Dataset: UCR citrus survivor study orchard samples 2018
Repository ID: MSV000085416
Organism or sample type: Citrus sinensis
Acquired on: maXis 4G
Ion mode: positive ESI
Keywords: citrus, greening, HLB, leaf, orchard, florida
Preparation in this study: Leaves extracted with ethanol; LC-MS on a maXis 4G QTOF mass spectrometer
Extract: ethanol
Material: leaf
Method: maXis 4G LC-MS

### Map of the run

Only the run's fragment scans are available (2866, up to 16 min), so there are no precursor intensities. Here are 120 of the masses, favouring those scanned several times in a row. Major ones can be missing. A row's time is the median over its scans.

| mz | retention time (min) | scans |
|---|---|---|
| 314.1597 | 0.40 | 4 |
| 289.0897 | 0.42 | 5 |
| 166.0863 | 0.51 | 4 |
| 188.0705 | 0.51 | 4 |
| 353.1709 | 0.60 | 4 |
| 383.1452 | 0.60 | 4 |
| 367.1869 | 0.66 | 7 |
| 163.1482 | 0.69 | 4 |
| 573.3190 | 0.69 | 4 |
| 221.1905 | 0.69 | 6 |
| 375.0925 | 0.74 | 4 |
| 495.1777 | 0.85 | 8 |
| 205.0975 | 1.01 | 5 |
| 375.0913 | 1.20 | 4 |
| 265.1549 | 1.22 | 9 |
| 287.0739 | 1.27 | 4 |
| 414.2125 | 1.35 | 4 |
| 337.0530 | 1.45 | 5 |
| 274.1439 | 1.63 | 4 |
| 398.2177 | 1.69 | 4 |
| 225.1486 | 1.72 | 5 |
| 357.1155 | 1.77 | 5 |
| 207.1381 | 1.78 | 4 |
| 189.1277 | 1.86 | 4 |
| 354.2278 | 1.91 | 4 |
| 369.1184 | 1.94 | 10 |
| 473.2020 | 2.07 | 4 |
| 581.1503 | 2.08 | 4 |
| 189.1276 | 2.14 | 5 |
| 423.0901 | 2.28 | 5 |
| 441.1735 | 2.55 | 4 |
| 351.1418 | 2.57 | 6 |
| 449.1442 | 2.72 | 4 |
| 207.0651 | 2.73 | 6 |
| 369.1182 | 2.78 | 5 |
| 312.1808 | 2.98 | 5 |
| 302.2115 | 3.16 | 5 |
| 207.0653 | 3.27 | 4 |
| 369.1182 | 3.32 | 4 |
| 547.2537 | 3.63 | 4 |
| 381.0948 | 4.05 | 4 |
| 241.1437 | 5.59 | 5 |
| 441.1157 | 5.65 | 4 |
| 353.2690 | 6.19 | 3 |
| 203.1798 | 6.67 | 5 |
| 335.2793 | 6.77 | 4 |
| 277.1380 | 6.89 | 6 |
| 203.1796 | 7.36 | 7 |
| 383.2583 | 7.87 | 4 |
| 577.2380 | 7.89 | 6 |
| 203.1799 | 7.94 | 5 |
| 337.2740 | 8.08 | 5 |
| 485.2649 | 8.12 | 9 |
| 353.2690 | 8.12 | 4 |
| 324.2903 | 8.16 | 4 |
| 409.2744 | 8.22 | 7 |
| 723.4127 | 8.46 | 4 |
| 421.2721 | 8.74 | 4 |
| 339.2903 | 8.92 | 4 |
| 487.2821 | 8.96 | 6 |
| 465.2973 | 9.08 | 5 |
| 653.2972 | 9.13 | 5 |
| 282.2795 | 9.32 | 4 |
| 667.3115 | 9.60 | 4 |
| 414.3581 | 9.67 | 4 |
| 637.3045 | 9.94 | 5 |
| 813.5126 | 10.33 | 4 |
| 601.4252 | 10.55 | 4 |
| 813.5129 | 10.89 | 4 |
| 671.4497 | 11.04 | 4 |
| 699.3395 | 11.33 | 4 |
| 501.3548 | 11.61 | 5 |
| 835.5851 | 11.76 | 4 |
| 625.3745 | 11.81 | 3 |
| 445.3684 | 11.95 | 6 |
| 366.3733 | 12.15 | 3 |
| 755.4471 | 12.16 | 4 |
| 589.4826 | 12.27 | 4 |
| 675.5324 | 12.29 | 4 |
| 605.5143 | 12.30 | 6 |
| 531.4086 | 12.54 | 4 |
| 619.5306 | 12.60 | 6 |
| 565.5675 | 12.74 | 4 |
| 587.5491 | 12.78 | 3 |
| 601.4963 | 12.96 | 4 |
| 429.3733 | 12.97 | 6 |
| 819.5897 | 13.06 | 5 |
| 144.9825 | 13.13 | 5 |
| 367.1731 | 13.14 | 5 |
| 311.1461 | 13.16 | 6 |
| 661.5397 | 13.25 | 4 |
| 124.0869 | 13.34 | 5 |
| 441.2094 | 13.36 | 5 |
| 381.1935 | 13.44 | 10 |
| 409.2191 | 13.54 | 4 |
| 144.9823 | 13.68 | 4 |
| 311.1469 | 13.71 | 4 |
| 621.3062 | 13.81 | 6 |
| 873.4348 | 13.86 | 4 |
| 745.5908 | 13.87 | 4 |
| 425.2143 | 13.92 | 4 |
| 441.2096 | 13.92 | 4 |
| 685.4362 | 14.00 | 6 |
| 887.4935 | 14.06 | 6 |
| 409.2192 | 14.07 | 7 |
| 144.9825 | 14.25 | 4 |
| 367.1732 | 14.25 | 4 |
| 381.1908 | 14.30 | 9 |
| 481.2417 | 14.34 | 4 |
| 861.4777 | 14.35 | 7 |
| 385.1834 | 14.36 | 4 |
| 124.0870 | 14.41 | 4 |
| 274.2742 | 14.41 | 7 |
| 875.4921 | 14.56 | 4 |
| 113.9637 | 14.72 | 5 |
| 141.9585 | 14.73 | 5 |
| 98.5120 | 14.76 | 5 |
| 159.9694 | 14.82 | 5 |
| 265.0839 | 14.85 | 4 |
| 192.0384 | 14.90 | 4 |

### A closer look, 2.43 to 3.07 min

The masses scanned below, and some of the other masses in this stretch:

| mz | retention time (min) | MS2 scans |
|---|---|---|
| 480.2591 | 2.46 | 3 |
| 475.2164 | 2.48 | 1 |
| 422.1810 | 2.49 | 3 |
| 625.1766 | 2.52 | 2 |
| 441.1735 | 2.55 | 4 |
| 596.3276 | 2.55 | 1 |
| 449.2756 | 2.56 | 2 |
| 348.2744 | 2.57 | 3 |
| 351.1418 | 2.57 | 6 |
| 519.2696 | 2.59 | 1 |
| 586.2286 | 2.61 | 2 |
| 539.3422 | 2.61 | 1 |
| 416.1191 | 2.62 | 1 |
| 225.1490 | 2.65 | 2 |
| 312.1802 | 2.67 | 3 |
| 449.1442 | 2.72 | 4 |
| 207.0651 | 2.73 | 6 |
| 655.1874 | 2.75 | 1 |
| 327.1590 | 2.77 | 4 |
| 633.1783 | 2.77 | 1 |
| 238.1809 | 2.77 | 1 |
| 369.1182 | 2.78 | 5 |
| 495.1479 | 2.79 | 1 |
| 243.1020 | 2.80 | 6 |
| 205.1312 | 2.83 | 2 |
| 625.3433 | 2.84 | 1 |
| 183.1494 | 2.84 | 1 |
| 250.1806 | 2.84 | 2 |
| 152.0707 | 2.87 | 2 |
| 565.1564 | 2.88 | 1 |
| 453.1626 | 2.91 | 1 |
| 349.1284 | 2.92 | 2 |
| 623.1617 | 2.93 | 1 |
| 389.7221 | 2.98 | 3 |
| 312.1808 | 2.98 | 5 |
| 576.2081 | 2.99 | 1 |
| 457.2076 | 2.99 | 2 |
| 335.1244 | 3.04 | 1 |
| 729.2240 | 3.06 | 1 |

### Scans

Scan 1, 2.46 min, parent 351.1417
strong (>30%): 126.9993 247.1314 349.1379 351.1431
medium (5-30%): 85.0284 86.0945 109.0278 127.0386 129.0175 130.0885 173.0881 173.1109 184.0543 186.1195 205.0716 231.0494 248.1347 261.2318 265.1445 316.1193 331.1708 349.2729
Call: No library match. No confident formula. Low-mass fragments fit 85.0284 C4H5O2+.

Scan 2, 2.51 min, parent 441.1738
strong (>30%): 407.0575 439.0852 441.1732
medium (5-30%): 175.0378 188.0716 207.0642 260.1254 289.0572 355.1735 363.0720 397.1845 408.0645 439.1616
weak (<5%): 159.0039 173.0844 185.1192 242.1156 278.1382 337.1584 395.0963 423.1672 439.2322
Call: Assigned product ions: 397.1845 C18H30NaO8+, 207.0642 C11H11O4+. C19H30NaO10+; most likely C19H30O10 as [M+Na]+. No structure assigned.

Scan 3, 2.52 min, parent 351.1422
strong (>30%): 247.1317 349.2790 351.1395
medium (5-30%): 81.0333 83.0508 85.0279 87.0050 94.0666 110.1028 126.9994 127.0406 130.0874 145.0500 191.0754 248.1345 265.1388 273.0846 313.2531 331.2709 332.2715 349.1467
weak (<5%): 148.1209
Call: Tentative composition C16H24NaO7+. This scan alone may not settle the call. Some main peaks are unassigned, so the spectrum may be mixed.

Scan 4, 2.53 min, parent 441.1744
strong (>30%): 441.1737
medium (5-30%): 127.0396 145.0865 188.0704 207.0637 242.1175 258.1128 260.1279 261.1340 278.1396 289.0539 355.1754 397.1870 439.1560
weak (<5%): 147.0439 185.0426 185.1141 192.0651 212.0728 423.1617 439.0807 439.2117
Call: Ion formula C19H30NaO10+; adduct and structure open. This scan alone may not settle the call.

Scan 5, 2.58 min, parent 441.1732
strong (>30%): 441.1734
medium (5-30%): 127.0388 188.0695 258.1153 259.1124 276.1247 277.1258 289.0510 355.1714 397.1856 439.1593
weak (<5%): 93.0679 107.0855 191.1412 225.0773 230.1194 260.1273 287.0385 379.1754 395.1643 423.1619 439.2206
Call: Ion formula C19H30NaO10+; adduct and structure open. This scan alone may not settle the call.

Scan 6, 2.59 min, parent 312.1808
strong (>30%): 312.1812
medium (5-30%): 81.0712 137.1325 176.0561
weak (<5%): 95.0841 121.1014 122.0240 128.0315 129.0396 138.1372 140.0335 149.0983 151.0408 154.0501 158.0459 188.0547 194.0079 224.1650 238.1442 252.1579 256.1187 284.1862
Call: Fragments: 188.0547 C7H10NO5+, 176.0561 C6H10NO5+, 140.0335 C6H6NO3+, 137.1325 C10H17+. C16H26NO5+; most likely C16H25NO5 as [M+H]+. No structure assigned. (p = 0.79)

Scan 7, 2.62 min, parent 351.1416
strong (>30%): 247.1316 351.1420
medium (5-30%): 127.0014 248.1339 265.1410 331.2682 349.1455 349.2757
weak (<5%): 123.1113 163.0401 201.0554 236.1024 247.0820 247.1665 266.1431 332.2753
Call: Tentative composition C16H24NaO7+. This scan alone may not settle the call. (p = 0.81)

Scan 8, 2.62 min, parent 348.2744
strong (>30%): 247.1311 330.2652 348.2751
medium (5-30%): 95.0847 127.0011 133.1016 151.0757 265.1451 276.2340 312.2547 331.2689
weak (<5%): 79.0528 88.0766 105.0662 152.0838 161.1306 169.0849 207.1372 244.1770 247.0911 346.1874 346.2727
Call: Ion formula C18H38NO5+; adduct and structure open. This scan alone may not settle the call.

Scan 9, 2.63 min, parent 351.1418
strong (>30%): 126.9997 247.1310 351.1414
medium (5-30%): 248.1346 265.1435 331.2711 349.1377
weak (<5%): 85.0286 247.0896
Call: Fragments: 265.1435 C15H21O4+, 247.1310 C13H20NaO3+, 126.9997 C3H4NaO4+. C16H24NaO7+; most likely C16H24O7 as [M+Na]+. No structure assigned. (p = 0.85)

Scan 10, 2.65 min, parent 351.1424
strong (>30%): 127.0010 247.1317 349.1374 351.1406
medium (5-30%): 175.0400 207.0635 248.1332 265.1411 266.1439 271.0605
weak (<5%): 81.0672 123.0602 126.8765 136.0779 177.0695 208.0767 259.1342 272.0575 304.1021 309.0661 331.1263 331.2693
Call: Tentative composition C16H24NaO7+. This scan alone may not settle the call. (p = 0.81)

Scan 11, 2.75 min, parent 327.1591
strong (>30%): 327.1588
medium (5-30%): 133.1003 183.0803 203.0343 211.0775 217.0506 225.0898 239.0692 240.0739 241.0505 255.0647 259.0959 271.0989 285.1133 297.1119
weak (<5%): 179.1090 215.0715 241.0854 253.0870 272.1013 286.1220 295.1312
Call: Fragments: 297.1119 C18H17O4+, 239.0692 C15H11O3+. C20H23O4+; most likely C20H22O4 as [M+H]+. No structure assigned. (p = 0.97).
Possible structures for C20H22O4 [M+H]+ (probability): Dentatin, C=CC(C)(C)c1c2c(c(OC)c3ccc(=O)oc13)C=CC(C)(C)O2 (29%) | C=CC(C)(C)c1c(OC)c2c(c3ccc(=O)oc13)OC(C)(C)C=C2 (17%) | other (54%)

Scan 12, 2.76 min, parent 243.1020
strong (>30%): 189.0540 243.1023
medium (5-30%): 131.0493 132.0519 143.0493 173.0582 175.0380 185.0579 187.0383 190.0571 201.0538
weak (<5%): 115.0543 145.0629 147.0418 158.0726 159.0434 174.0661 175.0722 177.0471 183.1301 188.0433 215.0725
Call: Fragments: 201.0538 C12H9O3+, 189.0540 C11H9O3+, 175.0380 C10H7O3+. Ion formula C15H15O3+; adduct and structure open. (p = 1.00) Class: Coumarins and derivatives.

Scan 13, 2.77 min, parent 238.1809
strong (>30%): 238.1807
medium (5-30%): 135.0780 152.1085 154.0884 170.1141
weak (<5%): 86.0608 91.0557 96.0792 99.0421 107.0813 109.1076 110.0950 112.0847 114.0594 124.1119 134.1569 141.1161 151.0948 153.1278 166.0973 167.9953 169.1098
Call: Ion formula C14H24NO2+; adduct and structure open. This scan alone may not settle the call.

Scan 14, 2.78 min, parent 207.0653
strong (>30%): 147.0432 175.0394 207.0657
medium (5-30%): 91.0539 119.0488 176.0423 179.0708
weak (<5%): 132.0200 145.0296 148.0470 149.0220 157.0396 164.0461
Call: Assigned product ions: 175.0394 C10H7O3+, 147.0432 C9H7O2+. Ion formula C11H11O4+; adduct and structure open. (p = 1.00) Class: Cinnamic acids and derivatives.

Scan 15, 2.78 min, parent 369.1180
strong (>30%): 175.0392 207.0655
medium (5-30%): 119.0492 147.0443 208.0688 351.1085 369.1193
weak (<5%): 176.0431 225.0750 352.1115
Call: Peaks explained: 351.1085 C17H19O8+, 207.0655 C11H11O4+, 175.0392 C10H7O3+, 147.0443 C9H7O2+. Ion formula C17H21O9+; adduct and structure open. (p = 1.00) Class: Cinnamic acids and derivatives.

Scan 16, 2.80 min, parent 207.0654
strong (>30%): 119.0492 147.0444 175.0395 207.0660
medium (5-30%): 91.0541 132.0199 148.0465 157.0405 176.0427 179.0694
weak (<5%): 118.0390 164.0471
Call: Fragments: 175.0395 C10H7O3+, 147.0444 C9H7O2+. Ion formula C11H11O4+; adduct and structure open. (p = 1.00) Class: Cinnamic acids and derivatives.

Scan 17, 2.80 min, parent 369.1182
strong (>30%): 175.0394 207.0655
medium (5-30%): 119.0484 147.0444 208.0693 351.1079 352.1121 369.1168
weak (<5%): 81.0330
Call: Fragments: 351.1079 C17H19O8+, 207.0655 C11H11O4+, 175.0394 C10H7O3+, 147.0444 C9H7O2+, 119.0484 C8H7O+. Ion formula C17H21O9+; adduct and structure open. (p = 1.00) Class: Cinnamic acids and derivatives.

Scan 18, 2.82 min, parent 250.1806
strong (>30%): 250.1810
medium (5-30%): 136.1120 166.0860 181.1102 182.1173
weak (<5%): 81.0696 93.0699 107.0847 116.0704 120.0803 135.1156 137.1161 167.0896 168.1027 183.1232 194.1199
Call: Fragment formulas: 182.1173 C10H16NO2+, 166.0860 C9H12NO2+, 136.1120 C9H14N+, 120.0803 C8H10N+. C15H24NO2+; most likely C15H23NO2 as [M+H]+. No structure assigned. (p = 0.97) Class: Carboxylic acids and derivatives.

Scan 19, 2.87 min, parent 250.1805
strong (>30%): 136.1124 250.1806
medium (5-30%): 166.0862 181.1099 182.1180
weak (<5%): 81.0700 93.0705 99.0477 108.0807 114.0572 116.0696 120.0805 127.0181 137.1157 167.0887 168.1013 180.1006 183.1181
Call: Assigned product ions: 182.1180 C10H16NO2+, 166.0862 C9H12NO2+, 136.1124 C9H14N+, 81.0700 C6H9+. C15H24NO2+; most likely C15H23NO2 as [M+H]+. No structure assigned. (p = 0.96) Class: Carboxylic acids and derivatives.

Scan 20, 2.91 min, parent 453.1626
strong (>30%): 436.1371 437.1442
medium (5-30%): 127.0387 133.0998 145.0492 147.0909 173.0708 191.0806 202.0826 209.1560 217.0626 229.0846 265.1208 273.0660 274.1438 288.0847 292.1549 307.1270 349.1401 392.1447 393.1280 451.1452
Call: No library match. Formula candidates: C20H29N4O4S2+ 0.46; C22H26N2NaO7+ 0.42; C20H21N8O5+ 0.10. Low-mass fragments fit 147.0909 C9H11N2+, 127.0387 C6H7O3+.

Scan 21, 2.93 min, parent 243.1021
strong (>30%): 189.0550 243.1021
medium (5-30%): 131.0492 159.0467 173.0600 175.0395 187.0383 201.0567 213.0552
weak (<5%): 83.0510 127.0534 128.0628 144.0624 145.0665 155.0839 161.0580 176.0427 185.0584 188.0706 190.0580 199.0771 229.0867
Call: Peaks explained: 189.0550 C11H9O3+, 187.0383 C11H7O3+, 175.0395 C10H7O3+, 131.0492 C9H7O+. Ion formula C15H15O3+; adduct and structure open. (p = 1.00) Class: Coumarins and derivatives.

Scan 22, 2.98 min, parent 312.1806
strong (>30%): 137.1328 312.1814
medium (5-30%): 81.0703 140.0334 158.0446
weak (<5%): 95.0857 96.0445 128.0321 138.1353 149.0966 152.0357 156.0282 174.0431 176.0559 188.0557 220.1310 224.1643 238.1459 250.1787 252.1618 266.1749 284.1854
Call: Fragment formulas: 137.1328 C10H17+, 81.0703 C6H9+. C16H26NO5+; most likely C16H25NO5 as [M+H]+. No structure assigned. (p = 0.75)

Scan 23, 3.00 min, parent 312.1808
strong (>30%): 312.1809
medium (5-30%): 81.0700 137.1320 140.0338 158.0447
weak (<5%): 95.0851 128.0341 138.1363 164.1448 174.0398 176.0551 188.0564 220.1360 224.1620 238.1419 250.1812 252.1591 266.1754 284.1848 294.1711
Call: Assigned ions: 158.0447 C6H8NO4+, 140.0338 C6H6NO3+, 137.1320 C10H17+, 81.0700 C6H9+. C16H26NO5+; most likely C16H25NO5 as [M+H]+. No structure assigned. (p = 0.75)

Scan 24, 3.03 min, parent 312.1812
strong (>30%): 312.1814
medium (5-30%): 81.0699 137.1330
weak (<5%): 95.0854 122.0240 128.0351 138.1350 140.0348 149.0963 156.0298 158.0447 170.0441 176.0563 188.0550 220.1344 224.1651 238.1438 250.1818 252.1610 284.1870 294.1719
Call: Fragment formulas: 158.0447 C6H8NO4+, 140.0348 C6H6NO3+, 137.1330 C10H17+, 81.0699 C6H9+. C16H26NO5+; most likely C16H25NO5 as [M+H]+. No structure assigned. (p = 0.74)

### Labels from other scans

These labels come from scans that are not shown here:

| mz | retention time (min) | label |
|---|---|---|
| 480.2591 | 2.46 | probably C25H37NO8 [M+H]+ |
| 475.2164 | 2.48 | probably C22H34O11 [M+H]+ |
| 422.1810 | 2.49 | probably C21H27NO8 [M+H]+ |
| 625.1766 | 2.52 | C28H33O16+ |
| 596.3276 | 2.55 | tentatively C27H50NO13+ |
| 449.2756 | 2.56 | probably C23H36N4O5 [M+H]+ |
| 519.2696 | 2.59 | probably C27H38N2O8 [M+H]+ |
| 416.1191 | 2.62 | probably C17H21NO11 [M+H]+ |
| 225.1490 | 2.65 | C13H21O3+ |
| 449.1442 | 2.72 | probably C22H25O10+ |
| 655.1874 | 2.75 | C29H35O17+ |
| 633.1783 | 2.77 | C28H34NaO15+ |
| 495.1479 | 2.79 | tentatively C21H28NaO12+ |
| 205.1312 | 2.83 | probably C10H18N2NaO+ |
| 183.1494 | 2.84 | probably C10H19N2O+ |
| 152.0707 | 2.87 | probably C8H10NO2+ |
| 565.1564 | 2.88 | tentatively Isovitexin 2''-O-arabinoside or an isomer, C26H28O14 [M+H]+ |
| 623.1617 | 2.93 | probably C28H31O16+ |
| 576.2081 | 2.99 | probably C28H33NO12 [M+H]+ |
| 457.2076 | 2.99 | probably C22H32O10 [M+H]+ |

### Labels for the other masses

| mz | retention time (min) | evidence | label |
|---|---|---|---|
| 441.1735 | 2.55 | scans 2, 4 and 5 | probably C19H30O10 [M+Na]+ |
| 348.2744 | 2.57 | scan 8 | probably C18H38NO5+ |
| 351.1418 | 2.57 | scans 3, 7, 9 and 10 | probably C16H24O7 [M+Na]+ |
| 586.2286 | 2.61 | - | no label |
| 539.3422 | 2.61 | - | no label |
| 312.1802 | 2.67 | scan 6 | probably C16H25NO5 [M+H]+ |
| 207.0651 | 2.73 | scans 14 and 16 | C11H11O4+ |
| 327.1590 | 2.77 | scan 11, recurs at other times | probably C20H22O4 [M+H]+ (perhaps background, or a peak's tail) |
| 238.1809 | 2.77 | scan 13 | probably C14H24NO2+ |
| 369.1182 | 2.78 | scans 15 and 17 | C17H21O9+ |
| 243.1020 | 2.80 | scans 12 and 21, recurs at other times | C15H15O3+ (perhaps background, or a peak's tail) |
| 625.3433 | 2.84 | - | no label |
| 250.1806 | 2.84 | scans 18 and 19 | probably C15H23NO2 [M+H]+ |
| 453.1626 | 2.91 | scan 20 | no label |
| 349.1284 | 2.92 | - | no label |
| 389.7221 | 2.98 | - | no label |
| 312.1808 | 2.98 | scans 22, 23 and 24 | probably C16H25NO5 [M+H]+ |
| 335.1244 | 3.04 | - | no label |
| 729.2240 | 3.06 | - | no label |